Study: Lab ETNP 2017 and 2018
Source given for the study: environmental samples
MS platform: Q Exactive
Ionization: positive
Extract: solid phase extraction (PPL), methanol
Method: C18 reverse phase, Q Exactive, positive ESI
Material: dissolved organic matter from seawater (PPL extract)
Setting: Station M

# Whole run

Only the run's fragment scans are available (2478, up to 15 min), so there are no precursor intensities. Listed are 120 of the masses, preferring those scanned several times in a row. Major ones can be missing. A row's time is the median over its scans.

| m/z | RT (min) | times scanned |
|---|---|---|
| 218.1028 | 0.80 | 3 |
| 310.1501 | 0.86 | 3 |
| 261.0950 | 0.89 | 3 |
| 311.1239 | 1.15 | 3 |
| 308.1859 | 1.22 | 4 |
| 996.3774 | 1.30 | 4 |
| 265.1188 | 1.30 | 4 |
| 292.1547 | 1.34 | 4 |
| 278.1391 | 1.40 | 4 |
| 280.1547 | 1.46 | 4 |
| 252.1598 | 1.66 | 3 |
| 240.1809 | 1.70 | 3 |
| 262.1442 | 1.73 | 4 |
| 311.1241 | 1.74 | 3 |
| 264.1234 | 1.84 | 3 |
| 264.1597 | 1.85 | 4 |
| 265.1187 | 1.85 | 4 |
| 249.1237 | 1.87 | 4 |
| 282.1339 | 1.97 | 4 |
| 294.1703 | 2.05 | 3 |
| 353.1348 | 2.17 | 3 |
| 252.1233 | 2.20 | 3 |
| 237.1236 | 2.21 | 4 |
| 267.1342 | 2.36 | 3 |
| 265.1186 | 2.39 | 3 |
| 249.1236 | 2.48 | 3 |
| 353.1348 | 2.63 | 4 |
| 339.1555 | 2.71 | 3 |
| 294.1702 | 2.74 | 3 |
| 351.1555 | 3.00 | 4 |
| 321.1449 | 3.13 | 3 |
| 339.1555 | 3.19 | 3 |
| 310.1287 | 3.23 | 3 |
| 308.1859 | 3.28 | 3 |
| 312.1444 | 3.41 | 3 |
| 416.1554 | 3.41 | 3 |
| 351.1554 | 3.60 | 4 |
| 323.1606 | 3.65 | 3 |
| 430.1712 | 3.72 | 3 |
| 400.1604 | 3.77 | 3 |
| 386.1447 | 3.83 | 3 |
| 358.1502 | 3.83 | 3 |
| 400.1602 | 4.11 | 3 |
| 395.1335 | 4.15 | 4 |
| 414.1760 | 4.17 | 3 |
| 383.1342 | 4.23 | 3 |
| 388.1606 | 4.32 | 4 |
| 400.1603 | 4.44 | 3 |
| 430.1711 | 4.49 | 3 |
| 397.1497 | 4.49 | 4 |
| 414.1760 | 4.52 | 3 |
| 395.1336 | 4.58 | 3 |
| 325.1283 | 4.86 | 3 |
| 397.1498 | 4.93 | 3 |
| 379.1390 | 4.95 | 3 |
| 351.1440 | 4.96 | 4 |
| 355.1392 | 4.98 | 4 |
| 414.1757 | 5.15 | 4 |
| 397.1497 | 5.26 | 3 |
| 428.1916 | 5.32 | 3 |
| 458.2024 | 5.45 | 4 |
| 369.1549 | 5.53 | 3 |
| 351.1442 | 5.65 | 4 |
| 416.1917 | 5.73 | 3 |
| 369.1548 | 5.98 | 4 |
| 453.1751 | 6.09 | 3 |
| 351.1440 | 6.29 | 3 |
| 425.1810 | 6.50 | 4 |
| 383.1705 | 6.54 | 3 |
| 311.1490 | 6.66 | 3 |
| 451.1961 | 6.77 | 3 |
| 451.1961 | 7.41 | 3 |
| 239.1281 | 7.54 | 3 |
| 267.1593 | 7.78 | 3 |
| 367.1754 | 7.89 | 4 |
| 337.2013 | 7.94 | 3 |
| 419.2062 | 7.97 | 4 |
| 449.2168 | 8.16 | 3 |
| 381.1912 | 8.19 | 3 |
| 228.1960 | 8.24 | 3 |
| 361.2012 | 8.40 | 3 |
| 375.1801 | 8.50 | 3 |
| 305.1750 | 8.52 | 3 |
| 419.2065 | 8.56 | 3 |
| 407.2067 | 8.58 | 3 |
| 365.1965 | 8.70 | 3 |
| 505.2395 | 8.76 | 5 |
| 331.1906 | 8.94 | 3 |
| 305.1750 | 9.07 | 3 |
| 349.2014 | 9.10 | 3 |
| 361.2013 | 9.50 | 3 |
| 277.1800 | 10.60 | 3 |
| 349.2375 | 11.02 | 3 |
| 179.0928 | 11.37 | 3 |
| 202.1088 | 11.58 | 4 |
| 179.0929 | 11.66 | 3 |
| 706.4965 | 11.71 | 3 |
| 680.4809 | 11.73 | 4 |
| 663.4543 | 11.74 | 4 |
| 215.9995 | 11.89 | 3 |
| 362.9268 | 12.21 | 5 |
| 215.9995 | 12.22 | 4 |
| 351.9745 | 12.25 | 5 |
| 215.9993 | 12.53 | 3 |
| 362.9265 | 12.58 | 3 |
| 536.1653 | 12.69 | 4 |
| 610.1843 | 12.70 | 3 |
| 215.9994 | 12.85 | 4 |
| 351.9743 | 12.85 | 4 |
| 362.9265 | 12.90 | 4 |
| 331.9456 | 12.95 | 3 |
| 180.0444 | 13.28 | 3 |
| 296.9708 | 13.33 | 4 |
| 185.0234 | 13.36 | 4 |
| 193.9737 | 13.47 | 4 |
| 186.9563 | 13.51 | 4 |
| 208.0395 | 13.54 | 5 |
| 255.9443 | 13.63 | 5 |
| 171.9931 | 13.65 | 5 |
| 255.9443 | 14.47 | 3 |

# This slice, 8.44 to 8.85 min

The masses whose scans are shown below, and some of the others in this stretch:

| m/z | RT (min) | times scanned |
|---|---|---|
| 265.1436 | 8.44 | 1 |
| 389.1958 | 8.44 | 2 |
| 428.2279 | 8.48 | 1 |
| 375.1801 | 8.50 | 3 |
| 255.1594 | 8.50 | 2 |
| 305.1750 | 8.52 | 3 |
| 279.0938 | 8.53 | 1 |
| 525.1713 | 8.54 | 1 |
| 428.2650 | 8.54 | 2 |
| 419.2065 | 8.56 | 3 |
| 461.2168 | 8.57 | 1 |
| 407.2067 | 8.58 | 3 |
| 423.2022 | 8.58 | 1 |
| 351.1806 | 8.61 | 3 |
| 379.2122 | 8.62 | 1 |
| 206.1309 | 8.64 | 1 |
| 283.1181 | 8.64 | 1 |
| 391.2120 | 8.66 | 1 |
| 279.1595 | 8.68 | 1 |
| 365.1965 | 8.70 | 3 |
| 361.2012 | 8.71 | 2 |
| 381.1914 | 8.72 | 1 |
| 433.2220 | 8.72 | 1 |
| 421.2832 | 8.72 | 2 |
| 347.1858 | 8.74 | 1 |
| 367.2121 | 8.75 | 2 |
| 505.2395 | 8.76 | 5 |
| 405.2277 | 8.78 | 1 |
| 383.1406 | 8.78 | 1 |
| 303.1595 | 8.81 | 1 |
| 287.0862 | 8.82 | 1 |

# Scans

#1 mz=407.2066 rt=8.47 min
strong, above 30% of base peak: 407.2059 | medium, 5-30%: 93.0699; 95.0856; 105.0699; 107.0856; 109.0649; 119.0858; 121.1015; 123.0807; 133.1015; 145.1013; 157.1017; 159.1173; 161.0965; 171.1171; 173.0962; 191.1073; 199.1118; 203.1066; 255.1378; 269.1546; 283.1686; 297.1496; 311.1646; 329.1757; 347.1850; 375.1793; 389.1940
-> Likely formula C22H30O7 ([M+H]+, ion C22H31O7+).
Peaks:
407.2059 = C22H31O7+ (precursor)
375.1793 = C21H27O6+ (CH4O lost)
347.1850 = C20H27O5+ (C2H4O2 lost)
329.1757 = C20H25O4+ (C2H6O3 lost)
311.1646 = C20H23O3+
297.1496 = C19H21O3+
283.1686 = C19H23O2+
269.1546 = C18H21O2+
255.1378 = C17H19O2+
203.1066 = C13H15O2+
199.1118 = C14H15O+
191.1073 = C12H15O2+
173.0962 = C12H13O+
171.1171 = C13H15+
161.0965 = C11H13O+
159.1173 = C12H15+
157.1017 = C12H13+
133.1015 = C10H13+
123.0807 = C8H11O+
121.1015 = C9H13+
119.0858 = C9H11+
109.0649 = C7H9O+
107.0856 = C8H11+
105.0699 = C8H9+
95.0856 = C7H11+
93.0699 = C7H9+

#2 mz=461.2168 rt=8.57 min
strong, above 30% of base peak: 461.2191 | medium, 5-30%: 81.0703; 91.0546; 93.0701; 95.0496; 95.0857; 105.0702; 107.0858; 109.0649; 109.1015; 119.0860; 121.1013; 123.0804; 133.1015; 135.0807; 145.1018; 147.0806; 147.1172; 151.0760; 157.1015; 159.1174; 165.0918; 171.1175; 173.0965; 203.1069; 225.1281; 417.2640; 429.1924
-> Best ion formula, uncertain: C25H33O8+.
Peaks:
461.2191 = C25H33O8+ (precursor)
429.1924 = C24H29O7+ (CH4O lost)
225.1281 = C16H17O+
203.1069 = C13H15O2+
173.0965 = C12H13O+
171.1175 = C13H15+
165.0918 = C10H13O2+
159.1174 = C12H15+
157.1015 = C12H13+
151.0760 = C9H11O2+
147.1172 = C11H15+
147.0806 = C10H11O+
135.0807 = C9H11O+
133.1015 = C10H13+
123.0804 = C8H11O+
121.1013 = C9H13+
119.0860 = C9H11+
109.1015 = C8H13+
109.0649 = C7H9O+
107.0858 = C8H11+
105.0702 = C8H9+
95.0857 = C7H11+
95.0496 = C6H7O+
93.0701 = C7H9+
91.0546 = C7H7+
81.0703 = C6H9+

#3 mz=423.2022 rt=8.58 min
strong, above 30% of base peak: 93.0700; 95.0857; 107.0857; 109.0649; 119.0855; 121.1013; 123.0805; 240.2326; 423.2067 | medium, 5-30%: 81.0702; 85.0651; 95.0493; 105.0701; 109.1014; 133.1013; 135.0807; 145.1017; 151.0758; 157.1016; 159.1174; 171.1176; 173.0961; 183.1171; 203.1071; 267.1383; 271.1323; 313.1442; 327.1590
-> By mass alone: 171.1176 C13H15+, 159.1174 C12H15+, 157.1016 C12H13+, 151.0758 C9H11O2+, 135.0807 C9H11O+, 133.1013 C10H13+, 123.0805 C8H11O+, 121.1013 C9H13+, 119.0855 C9H11+, 109.1014 C8H13+, 109.0649 C7H9O+, 107.0857 C8H11+, 105.0701 C8H9+, 95.0857 C7H11+, 95.0493 C6H7O+, 93.0700 C7H9+, 85.0651 C5H9O+, 81.0702 C6H9+.

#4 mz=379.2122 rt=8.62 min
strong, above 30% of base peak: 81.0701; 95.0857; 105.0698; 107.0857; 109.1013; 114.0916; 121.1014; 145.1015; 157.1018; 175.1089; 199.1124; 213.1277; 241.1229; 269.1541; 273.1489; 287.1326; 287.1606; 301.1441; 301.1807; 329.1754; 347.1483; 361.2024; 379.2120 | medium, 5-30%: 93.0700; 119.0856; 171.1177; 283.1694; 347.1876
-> Best ion formula, uncertain: C21H31O6+.
Peaks:
379.2120 = C21H31O6+ (precursor)
361.2024 = C21H29O5+ (H2O lost)
329.1754 = C20H25O4+
301.1807 = C19H25O3+ (C2H6O3 lost)
301.1441 = C18H21O4+
283.1694 = C19H23O2+
273.1489 = C17H21O3+
269.1541 = C18H21O2+
213.1277 = C15H17O+
199.1124 = C14H15O+
171.1177 = C13H15+
157.1018 = C12H13+
121.1014 = C9H13+
119.0856 = C9H11+
109.1013 = C8H13+
107.0857 = C8H11+
105.0698 = C8H9+
95.0857 = C7H11+
93.0700 = C7H9+
81.0701 = C6H9+

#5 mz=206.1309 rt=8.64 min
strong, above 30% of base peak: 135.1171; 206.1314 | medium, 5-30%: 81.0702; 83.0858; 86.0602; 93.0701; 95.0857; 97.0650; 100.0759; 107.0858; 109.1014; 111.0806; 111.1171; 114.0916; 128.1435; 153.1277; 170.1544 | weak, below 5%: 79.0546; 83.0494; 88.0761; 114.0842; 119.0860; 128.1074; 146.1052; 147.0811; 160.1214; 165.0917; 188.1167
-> Best ion formula, uncertain: C10H21ClNO+.
Peaks:
206.1314 = C10H21ClNO+ (precursor)
170.1544 = C10H20NO+ (HCl lost)
128.1435 = C8H18N+ (C2H3ClO lost)
128.1074 = C7H14NO+ (C3H7Cl lost)
114.0916 = C6H12NO+ (C4H9Cl lost)
111.1171 = C8H15+ (C2H6ClNO lost)
111.0806 = C7H11O+
109.1014 = C8H13+
107.0858 = C8H11+
100.0759 = C5H10NO+
97.0650 = C6H9O+
95.0857 = C7H11+
93.0701 = C7H9+
88.0761 = C4H10NO+
86.0602 = C4H8NO+
83.0858 = C6H11+
83.0494 = C5H7O+
81.0702 = C6H9+
79.0546 = C6H7+

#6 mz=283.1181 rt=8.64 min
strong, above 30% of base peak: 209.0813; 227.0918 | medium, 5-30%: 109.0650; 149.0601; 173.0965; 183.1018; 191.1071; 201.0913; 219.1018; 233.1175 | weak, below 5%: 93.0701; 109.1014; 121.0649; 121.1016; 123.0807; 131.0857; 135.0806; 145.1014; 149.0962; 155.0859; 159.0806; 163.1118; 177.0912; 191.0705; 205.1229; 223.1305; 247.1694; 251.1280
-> Likely formula C14H18O6 ([M+H]+, ion C14H19O6+).
Peaks:
227.0918 = C11H15O5+ (C3H4O lost)
219.1018 = C13H15O3+ (CH2O2 + H2O lost)
209.0813 = C11H13O4+ (C3H6O2 lost)
205.1229 = C13H17O2+ (CH2O4 lost)
201.0913 = C13H13O2+
191.1071 = C12H15O2+ (C2H4O4 lost)
191.0705 = C11H11O3+ (C3H8O3 lost)
183.1018 = C10H15O3+
173.0965 = C12H13O+
163.1118 = C11H15O+
159.0806 = C11H11O+
149.0601 = C9H9O2+
131.0857 = C10H11+
123.0807 = C8H11O+
121.0649 = C8H9O+
109.1014 = C8H13+
109.0650 = C7H9O+

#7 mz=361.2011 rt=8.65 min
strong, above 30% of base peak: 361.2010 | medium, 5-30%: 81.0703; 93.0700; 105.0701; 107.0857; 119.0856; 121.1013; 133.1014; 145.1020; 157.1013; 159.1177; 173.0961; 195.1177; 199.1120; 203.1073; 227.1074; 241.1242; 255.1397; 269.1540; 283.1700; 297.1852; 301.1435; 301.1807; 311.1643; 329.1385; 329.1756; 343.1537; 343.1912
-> Composition C21H29O5+; not identified further.
Peaks:
361.2010 = C21H29O5+ (precursor)
343.1912 = C21H27O4+ (H2O lost)
329.1756 = C20H25O4+ (CH4O lost)
311.1643 = C20H23O3+
301.1807 = C19H25O3+ (C2H4O2 lost)
301.1435 = C18H21O4+ (C3H8O lost)
297.1852 = C20H25O2+ (CH2O2 + H2O lost)
283.1700 = C19H23O2+ (C2H6O3 lost)
269.1540 = C18H21O2+ (C3H8O3 lost)
227.1074 = C15H15O2+
203.1073 = C13H15O2+
199.1120 = C14H15O+
195.1177 = C15H15+
173.0961 = C12H13O+
159.1177 = C12H15+
157.1013 = C12H13+
133.1014 = C10H13+
121.1013 = C9H13+
119.0856 = C9H11+
107.0857 = C8H11+
105.0701 = C8H9+
93.0700 = C7H9+
81.0703 = C6H9+

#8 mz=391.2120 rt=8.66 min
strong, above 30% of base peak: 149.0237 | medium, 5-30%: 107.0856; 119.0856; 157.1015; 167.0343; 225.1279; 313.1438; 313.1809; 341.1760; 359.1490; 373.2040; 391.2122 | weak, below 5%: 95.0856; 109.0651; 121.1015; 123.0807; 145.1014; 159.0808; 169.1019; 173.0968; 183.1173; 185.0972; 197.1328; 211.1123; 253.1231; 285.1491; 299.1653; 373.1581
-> Composition C22H31O6+; not identified further.
Peaks:
391.2122 = C22H31O6+ (precursor)
341.1760 = C21H25O4+
313.1809 = C20H25O3+ (C2H6O3 lost)
313.1438 = C19H21O4+
299.1653 = C19H23O3+ (C3H8O3 lost)
285.1491 = C18H21O3+
225.1279 = C16H17O+
211.1123 = C15H15O+
197.1328 = C15H17+
185.0972 = C13H13O+
183.1173 = C14H15+
173.0968 = C12H13O+
169.1019 = C13H13+
167.0343 = C8H7O4+
159.0808 = C11H11O+
157.1015 = C12H13+
149.0237 = C8H5O3+
123.0807 = C8H11O+
121.1015 = C9H13+
119.0856 = C9H11+
109.0651 = C7H9O+
107.0856 = C8H11+
95.0856 = C7H11+

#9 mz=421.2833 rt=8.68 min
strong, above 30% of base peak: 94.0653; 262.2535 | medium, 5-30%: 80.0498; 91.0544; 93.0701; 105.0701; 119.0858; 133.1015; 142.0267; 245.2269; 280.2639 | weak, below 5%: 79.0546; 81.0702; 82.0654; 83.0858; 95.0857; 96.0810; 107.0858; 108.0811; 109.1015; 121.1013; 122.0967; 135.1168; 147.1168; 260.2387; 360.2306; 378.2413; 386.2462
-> Likely formula C20H41N2O5P ([M+H]+, ion C20H42N2O5P+). Class: Organic phosphoric acids and derivatives.
Possible structures for C20H41N2O5P [M+H]+ (probability):
CCCCCCCCCC=CCCC=CC(O)C(N)COP(=O)(O)OCCN (in silico): 0.16
not listed: 0.84
Peaks:
280.2639 = C18H34NO+
262.2535 = C18H32N+
245.2269 = C18H29+
142.0267 = C2H9NO4P+
133.1015 = C10H13+
119.0858 = C9H11+
105.0701 = C8H9+
96.0810 = C6H10N+
94.0653 = C6H8N+
93.0701 = C7H9+
91.0544 = C7H7+
81.0702 = C6H9+
80.0498 = C5H6N+

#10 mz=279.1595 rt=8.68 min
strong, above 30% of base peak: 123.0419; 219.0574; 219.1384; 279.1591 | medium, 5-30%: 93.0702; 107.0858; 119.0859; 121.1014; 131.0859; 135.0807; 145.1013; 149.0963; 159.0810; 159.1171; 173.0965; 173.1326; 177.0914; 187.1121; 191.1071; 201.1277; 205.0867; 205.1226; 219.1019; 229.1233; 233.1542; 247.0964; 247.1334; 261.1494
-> Likely formula C16H22O4 ([M+H]+, ion C16H23O4+).
Peaks:
279.1591 = C16H23O4+ (precursor)
261.1494 = C16H21O3+ (H2O lost)
247.1334 = C15H19O3+ (CH4O lost)
233.1542 = C15H21O2+ (CH2O2 lost)
229.1233 = C15H17O2+
219.1384 = C14H19O2+ (C2H4O2 lost)
219.1019 = C13H15O3+ (C3H8O lost)
205.1226 = C13H17O2+ (C3H6O2 lost)
205.0867 = C12H13O3+ (C4H10O lost)
201.1277 = C14H17O+ (C2H6O3 lost)
191.1071 = C12H15O2+ (C4H8O2 lost)
187.1121 = C13H15O+ (C3H8O3 lost)
177.0914 = C11H13O2+
173.1326 = C13H17+
173.0965 = C12H13O+
159.1171 = C12H15+
159.0810 = C11H11O+
149.0963 = C10H13O+
135.0807 = C9H11O+
131.0859 = C10H11+
121.1014 = C9H13+
119.0859 = C9H11+
107.0858 = C8H11+
93.0702 = C7H9+

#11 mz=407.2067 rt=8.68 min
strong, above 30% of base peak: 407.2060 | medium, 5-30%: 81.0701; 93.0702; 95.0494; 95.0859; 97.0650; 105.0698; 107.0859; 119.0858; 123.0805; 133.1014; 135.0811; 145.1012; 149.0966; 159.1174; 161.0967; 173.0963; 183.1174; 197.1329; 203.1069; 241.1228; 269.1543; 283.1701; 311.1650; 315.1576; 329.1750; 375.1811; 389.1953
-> Likely formula C22H30O7 ([M+H]+, ion C22H31O7+).
Peaks:
407.2060 = C22H31O7+ (precursor)
389.1953 = C22H29O6+ (H2O lost)
375.1811 = C21H27O6+ (CH4O lost)
329.1750 = C20H25O4+ (C2H6O3 lost)
311.1650 = C20H23O3+
283.1701 = C19H23O2+
269.1543 = C18H21O2+
241.1228 = C16H17O2+
203.1069 = C13H15O2+
197.1329 = C15H17+
183.1174 = C14H15+
173.0963 = C12H13O+
161.0967 = C11H13O+
159.1174 = C12H15+
149.0966 = C10H13O+
135.0811 = C9H11O+
133.1014 = C10H13+
123.0805 = C8H11O+
119.0858 = C9H11+
107.0859 = C8H11+
105.0698 = C8H9+
97.0650 = C6H9O+
95.0859 = C7H11+
95.0494 = C6H7O+
93.0702 = C7H9+
81.0701 = C6H9+

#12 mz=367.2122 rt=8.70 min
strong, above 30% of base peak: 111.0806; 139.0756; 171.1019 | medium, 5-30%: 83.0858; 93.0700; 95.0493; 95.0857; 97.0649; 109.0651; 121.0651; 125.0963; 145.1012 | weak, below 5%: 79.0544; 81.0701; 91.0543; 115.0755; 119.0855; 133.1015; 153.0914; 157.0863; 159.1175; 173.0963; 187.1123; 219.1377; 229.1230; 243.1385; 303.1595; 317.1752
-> Composition C20H31O6+; not identified further.
Peaks:
171.1019 = C9H15O3+
157.0863 = C8H13O3+
139.0756 = C8H11O2+
125.0963 = C8H13O+
121.0651 = C8H9O+
111.0806 = C7H11O+
109.0651 = C7H9O+
97.0649 = C6H9O+
95.0857 = C7H11+
95.0493 = C6H7O+
93.0700 = C7H9+
83.0858 = C6H11+
81.0701 = C6H9+

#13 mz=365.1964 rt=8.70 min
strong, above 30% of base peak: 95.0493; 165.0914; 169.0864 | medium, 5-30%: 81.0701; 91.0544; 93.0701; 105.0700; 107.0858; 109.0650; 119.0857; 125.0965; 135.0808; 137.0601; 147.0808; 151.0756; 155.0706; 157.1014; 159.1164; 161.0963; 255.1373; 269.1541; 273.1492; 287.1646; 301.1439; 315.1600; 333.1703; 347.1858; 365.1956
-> Composition C20H29O6+; not identified further.
Peaks:
365.1956 = C20H29O6+ (precursor)
347.1858 = C20H27O5+ (H2O lost)
333.1703 = C19H25O5+ (CH4O lost)
315.1600 = C19H23O4+
301.1439 = C18H21O4+
287.1646 = C18H23O3+ (C2H6O3 lost)
273.1492 = C17H21O3+ (C3H8O3 lost)
269.1541 = C18H21O2+
255.1373 = C17H19O2+
169.0864 = C9H13O3+
165.0914 = C10H13O2+
161.0963 = C11H13O+
159.1164 = C12H15+
157.1014 = C12H13+
155.0706 = C8H11O3+
151.0756 = C9H11O2+
147.0808 = C10H11O+
137.0601 = C8H9O2+
135.0808 = C9H11O+
125.0965 = C8H13O+
119.0857 = C9H11+
109.0650 = C7H9O+
107.0858 = C8H11+
105.0700 = C8H9+
95.0493 = C6H7O+
93.0701 = C7H9+
91.0544 = C7H7+
81.0701 = C6H9+

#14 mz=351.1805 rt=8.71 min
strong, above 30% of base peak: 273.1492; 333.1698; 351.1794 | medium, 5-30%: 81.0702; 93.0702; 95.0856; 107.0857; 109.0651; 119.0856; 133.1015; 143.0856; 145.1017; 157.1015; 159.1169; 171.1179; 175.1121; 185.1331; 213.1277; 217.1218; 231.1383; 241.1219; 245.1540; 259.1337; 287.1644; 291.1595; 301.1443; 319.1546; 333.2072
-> Likely formula C19H26O6 ([M+H]+, ion C19H27O6+).
Peaks:
351.1794 = C19H27O6+ (precursor)
333.1698 = C19H25O5+ (H2O lost)
319.1546 = C18H23O5+ (CH4O lost)
301.1443 = C18H21O4+
291.1595 = C17H23O4+ (C2H4O2 lost)
287.1644 = C18H23O3+ (CH2O2 + H2O lost)
273.1492 = C17H21O3+ (C2H6O3 lost)
259.1337 = C16H19O3+ (C3H8O3 lost)
245.1540 = C16H21O2+
241.1219 = C16H17O2+
231.1383 = C15H19O2+
217.1218 = C14H17O2+
213.1277 = C15H17O+
185.1331 = C14H17+
175.1121 = C12H15O+
171.1179 = C13H15+
159.1169 = C12H15+
157.1015 = C12H13+
143.0856 = C11H11+
133.1015 = C10H13+
119.0856 = C9H11+
109.0651 = C7H9O+
107.0857 = C8H11+
95.0856 = C7H11+
93.0702 = C7H9+
81.0702 = C6H9+

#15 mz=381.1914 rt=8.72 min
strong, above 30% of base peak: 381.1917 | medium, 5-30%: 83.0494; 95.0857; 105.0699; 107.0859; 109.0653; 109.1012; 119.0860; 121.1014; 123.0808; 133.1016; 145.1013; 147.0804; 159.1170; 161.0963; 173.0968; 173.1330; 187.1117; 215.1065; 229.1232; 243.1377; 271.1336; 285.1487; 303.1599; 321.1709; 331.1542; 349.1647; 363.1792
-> Likely formula C20H28O7 ([M+H]+, ion C20H29O7+).
Peaks:
381.1917 = C20H29O7+ (precursor)
349.1647 = C19H25O6+ (CH4O lost)
331.1542 = C19H23O5+
321.1709 = C18H25O5+ (C2H4O2 lost)
303.1599 = C18H23O4+ (C2H6O3 lost)
285.1487 = C18H21O3+
271.1336 = C17H19O3+
243.1377 = C16H19O2+
229.1232 = C15H17O2+
215.1065 = C14H15O2+
187.1117 = C13H15O+
173.1330 = C13H17+
173.0968 = C12H13O+
161.0963 = C11H13O+
159.1170 = C12H15+
147.0804 = C10H11O+
133.1016 = C10H13+
123.0808 = C8H11O+
121.1014 = C9H13+
119.0860 = C9H11+
109.1012 = C8H13+
109.0653 = C7H9O+
107.0859 = C8H11+
105.0699 = C8H9+
95.0857 = C7H11+
83.0494 = C5H7O+

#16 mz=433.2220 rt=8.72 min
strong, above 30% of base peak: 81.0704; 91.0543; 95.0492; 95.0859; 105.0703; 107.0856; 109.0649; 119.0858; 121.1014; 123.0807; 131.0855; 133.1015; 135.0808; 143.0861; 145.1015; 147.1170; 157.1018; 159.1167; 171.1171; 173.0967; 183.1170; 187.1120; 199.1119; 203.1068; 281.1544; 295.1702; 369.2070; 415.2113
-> Likely formula C24H32O7 ([M+H]+, ion C24H33O7+).
Possible structures for C24H32O7 [M+H]+ (probability):
Chrolactomycin, C=C1C(=O)C2(OC)C(=O)OC34CC(C)C(C(=O)O)=CC3CCCC(C)CC(C)C1OC24: 0.19
Atranone F, CC(=O)OC1C(C)=CCC2C(C(C)C)=CC(=O)OC2(C)CCC(C)=C2OC(=O)CC21O: 0.09
Atranone T, CC1=CCC2=C(C(C)C)C(O)C(=O)OC2(C)CCC(C)=C2OC(=O)C3C2C1OC3(C)O: 0.09
not listed: 0.63
Peaks:
415.2113 = C24H31O6+ (H2O lost)
369.2070 = C23H29O4+ (CH2O2 + H2O lost)
295.1702 = C20H23O2+
281.1544 = C19H21O2+
203.1068 = C13H15O2+
199.1119 = C14H15O+
187.1120 = C13H15O+
183.1170 = C14H15+
173.0967 = C12H13O+
171.1171 = C13H15+
159.1167 = C12H15+
157.1018 = C12H13+
147.1170 = C11H15+
143.0861 = C11H11+
135.0808 = C9H11O+
133.1015 = C10H13+
131.0855 = C10H11+
123.0807 = C8H11O+
121.1014 = C9H13+
119.0858 = C9H11+
109.0649 = C7H9O+
107.0856 = C8H11+
105.0703 = C8H9+
95.0859 = C7H11+
95.0492 = C6H7O+
91.0543 = C7H7+
81.0704 = C6H9+

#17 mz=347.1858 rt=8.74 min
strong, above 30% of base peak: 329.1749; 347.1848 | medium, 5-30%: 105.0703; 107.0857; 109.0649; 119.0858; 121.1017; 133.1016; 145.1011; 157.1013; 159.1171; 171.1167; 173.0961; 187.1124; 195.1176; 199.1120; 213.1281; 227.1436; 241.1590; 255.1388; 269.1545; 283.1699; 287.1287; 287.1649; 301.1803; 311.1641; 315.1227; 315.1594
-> Composition C20H27O5+; not identified further.
Peaks:
347.1848 = C20H27O5+ (precursor)
329.1749 = C20H25O4+ (H2O lost)
315.1594 = C19H23O4+ (CH4O lost)
311.1641 = C20H23O3+ (2 H2O lost)
301.1803 = C19H25O3+ (CH2O2 lost)
287.1649 = C18H23O3+ (C2H4O2 lost)
287.1287 = C17H19O4+ (C3H8O lost)
283.1699 = C19H23O2+ (CH2O2 + H2O lost)
269.1545 = C18H21O2+ (C2H6O3 lost)
255.1388 = C17H19O2+ (C3H8O3 lost)
241.1590 = C17H21O+
227.1436 = C16H19O+
213.1281 = C15H17O+
199.1120 = C14H15O+
195.1176 = C15H15+
187.1124 = C13H15O+
173.0961 = C12H13O+
171.1167 = C13H15+
159.1171 = C12H15+
157.1013 = C12H13+
133.1016 = C10H13+
121.1017 = C9H13+
119.0858 = C9H11+
109.0649 = C7H9O+
107.0857 = C8H11+
105.0703 = C8H9+

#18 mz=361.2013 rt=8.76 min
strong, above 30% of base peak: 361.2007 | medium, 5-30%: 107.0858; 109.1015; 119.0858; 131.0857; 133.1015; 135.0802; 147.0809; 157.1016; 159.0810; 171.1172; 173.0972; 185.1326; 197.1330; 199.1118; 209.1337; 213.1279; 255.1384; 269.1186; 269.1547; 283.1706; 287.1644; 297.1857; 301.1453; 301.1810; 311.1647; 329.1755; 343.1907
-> Composition C21H29O5+; not identified further.
Peaks:
361.2007 = C21H29O5+ (precursor)
343.1907 = C21H27O4+ (H2O lost)
329.1755 = C20H25O4+ (CH4O lost)
311.1647 = C20H23O3+
301.1810 = C19H25O3+ (C2H4O2 lost)
297.1857 = C20H25O2+ (CH2O2 + H2O lost)
287.1644 = C18H23O3+ (C3H6O2 lost)
269.1547 = C18H21O2+ (C3H8O3 lost)
255.1384 = C17H19O2+
213.1279 = C15H17O+
199.1118 = C14H15O+
197.1330 = C15H17+
185.1326 = C14H17+
173.0972 = C12H13O+
171.1172 = C13H15+
159.0810 = C11H11O+
157.1016 = C12H13+
147.0809 = C10H11O+
135.0802 = C9H11O+
133.1015 = C10H13+
131.0857 = C10H11+
119.0858 = C9H11+
109.1015 = C8H13+
107.0858 = C8H11+

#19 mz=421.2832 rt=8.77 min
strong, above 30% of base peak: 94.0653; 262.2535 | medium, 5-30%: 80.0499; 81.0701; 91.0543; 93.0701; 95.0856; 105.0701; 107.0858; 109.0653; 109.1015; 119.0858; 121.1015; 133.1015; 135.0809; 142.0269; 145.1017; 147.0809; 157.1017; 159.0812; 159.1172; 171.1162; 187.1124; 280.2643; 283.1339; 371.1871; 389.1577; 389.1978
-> Likely formula C20H41N2O5P ([M+H]+, ion C20H42N2O5P+). Class: Organic phosphoric acids and derivatives.
Possible structures for C20H41N2O5P [M+H]+ (probability):
CCCCCCCCCC=CCCC=CC(O)C(N)COP(=O)(O)OCCN (in silico): 0.16
not listed: 0.84
Peaks:
280.2643 = C18H34NO+
262.2535 = C18H32N+
187.1124 = C13H15O+
171.1162 = C13H15+
159.1172 = C12H15+
159.0812 = C11H11O+
157.1017 = C12H13+
147.0809 = C10H11O+
142.0269 = C2H9NO4P+
135.0809 = C9H11O+
133.1015 = C10H13+
121.1015 = C9H13+
119.0858 = C9H11+
109.1015 = C8H13+
109.0653 = C7H9O+
107.0858 = C8H11+
105.0701 = C8H9+
95.0856 = C7H11+
94.0653 = C6H8N+
93.0701 = C7H9+
91.0543 = C7H7+
81.0701 = C6H9+
80.0499 = C5H6N+

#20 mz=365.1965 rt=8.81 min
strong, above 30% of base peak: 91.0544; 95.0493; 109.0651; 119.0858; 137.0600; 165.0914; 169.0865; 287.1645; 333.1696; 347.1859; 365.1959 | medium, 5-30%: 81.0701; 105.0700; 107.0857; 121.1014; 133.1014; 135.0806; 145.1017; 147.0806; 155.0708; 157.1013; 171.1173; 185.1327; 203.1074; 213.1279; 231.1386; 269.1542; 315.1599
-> Composition C20H29O6+; not identified further.
Peaks:
365.1959 = C20H29O6+ (precursor)
347.1859 = C20H27O5+ (H2O lost)
333.1696 = C19H25O5+ (CH4O lost)
315.1599 = C19H23O4+
287.1645 = C18H23O3+ (C2H6O3 lost)
269.1542 = C18H21O2+
231.1386 = C15H19O2+
213.1279 = C15H17O+
203.1074 = C13H15O2+
185.1327 = C14H17+
171.1173 = C13H15+
169.0865 = C9H13O3+
165.0914 = C10H13O2+
157.1013 = C12H13+
155.0708 = C8H11O3+
147.0806 = C10H11O+
137.0600 = C8H9O2+
135.0806 = C9H11O+
133.1014 = C10H13+
121.1014 = C9H13+
119.0858 = C9H11+
109.0651 = C7H9O+
107.0857 = C8H11+
105.0700 = C8H9+
95.0493 = C6H7O+
91.0544 = C7H7+
81.0701 = C6H9+

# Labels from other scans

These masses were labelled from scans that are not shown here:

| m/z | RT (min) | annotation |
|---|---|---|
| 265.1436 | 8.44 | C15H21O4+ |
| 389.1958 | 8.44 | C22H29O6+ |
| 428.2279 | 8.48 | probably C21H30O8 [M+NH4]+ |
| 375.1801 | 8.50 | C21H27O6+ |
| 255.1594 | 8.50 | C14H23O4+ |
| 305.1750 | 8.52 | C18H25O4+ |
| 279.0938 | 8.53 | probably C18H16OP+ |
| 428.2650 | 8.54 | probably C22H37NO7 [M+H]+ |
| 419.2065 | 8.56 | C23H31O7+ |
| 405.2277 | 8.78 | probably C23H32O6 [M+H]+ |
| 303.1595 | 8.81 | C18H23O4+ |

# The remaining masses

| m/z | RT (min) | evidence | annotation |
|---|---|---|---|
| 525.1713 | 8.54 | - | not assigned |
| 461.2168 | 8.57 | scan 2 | tentatively C25H33O8+ |
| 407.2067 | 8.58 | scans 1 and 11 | probably C22H30O7 [M+H]+ |
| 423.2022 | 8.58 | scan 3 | not assigned |
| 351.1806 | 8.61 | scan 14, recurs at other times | probably C19H26O6 [M+H]+ (perhaps background, or a peak's tail) |
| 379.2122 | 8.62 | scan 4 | tentatively C21H31O6+ |
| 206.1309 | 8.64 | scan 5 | tentatively C10H21ClNO+ |
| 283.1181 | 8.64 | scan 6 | probably C14H18O6 [M+H]+ |
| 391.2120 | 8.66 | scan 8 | C22H31O6+ |
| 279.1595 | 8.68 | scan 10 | probably C16H22O4 [M+H]+ |
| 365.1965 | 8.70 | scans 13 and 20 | C20H29O6+ |
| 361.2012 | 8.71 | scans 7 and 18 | C21H29O5+ |
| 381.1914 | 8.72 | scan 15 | probably C20H28O7 [M+H]+ |
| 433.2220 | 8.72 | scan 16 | probably C24H32O7 [M+H]+ |
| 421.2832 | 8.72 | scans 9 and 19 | probably C20H41N2O5P [M+H]+ |
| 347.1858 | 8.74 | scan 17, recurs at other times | C20H27O5+ (perhaps background, or a peak's tail) |
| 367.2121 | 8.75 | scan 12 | C20H31O6+ |
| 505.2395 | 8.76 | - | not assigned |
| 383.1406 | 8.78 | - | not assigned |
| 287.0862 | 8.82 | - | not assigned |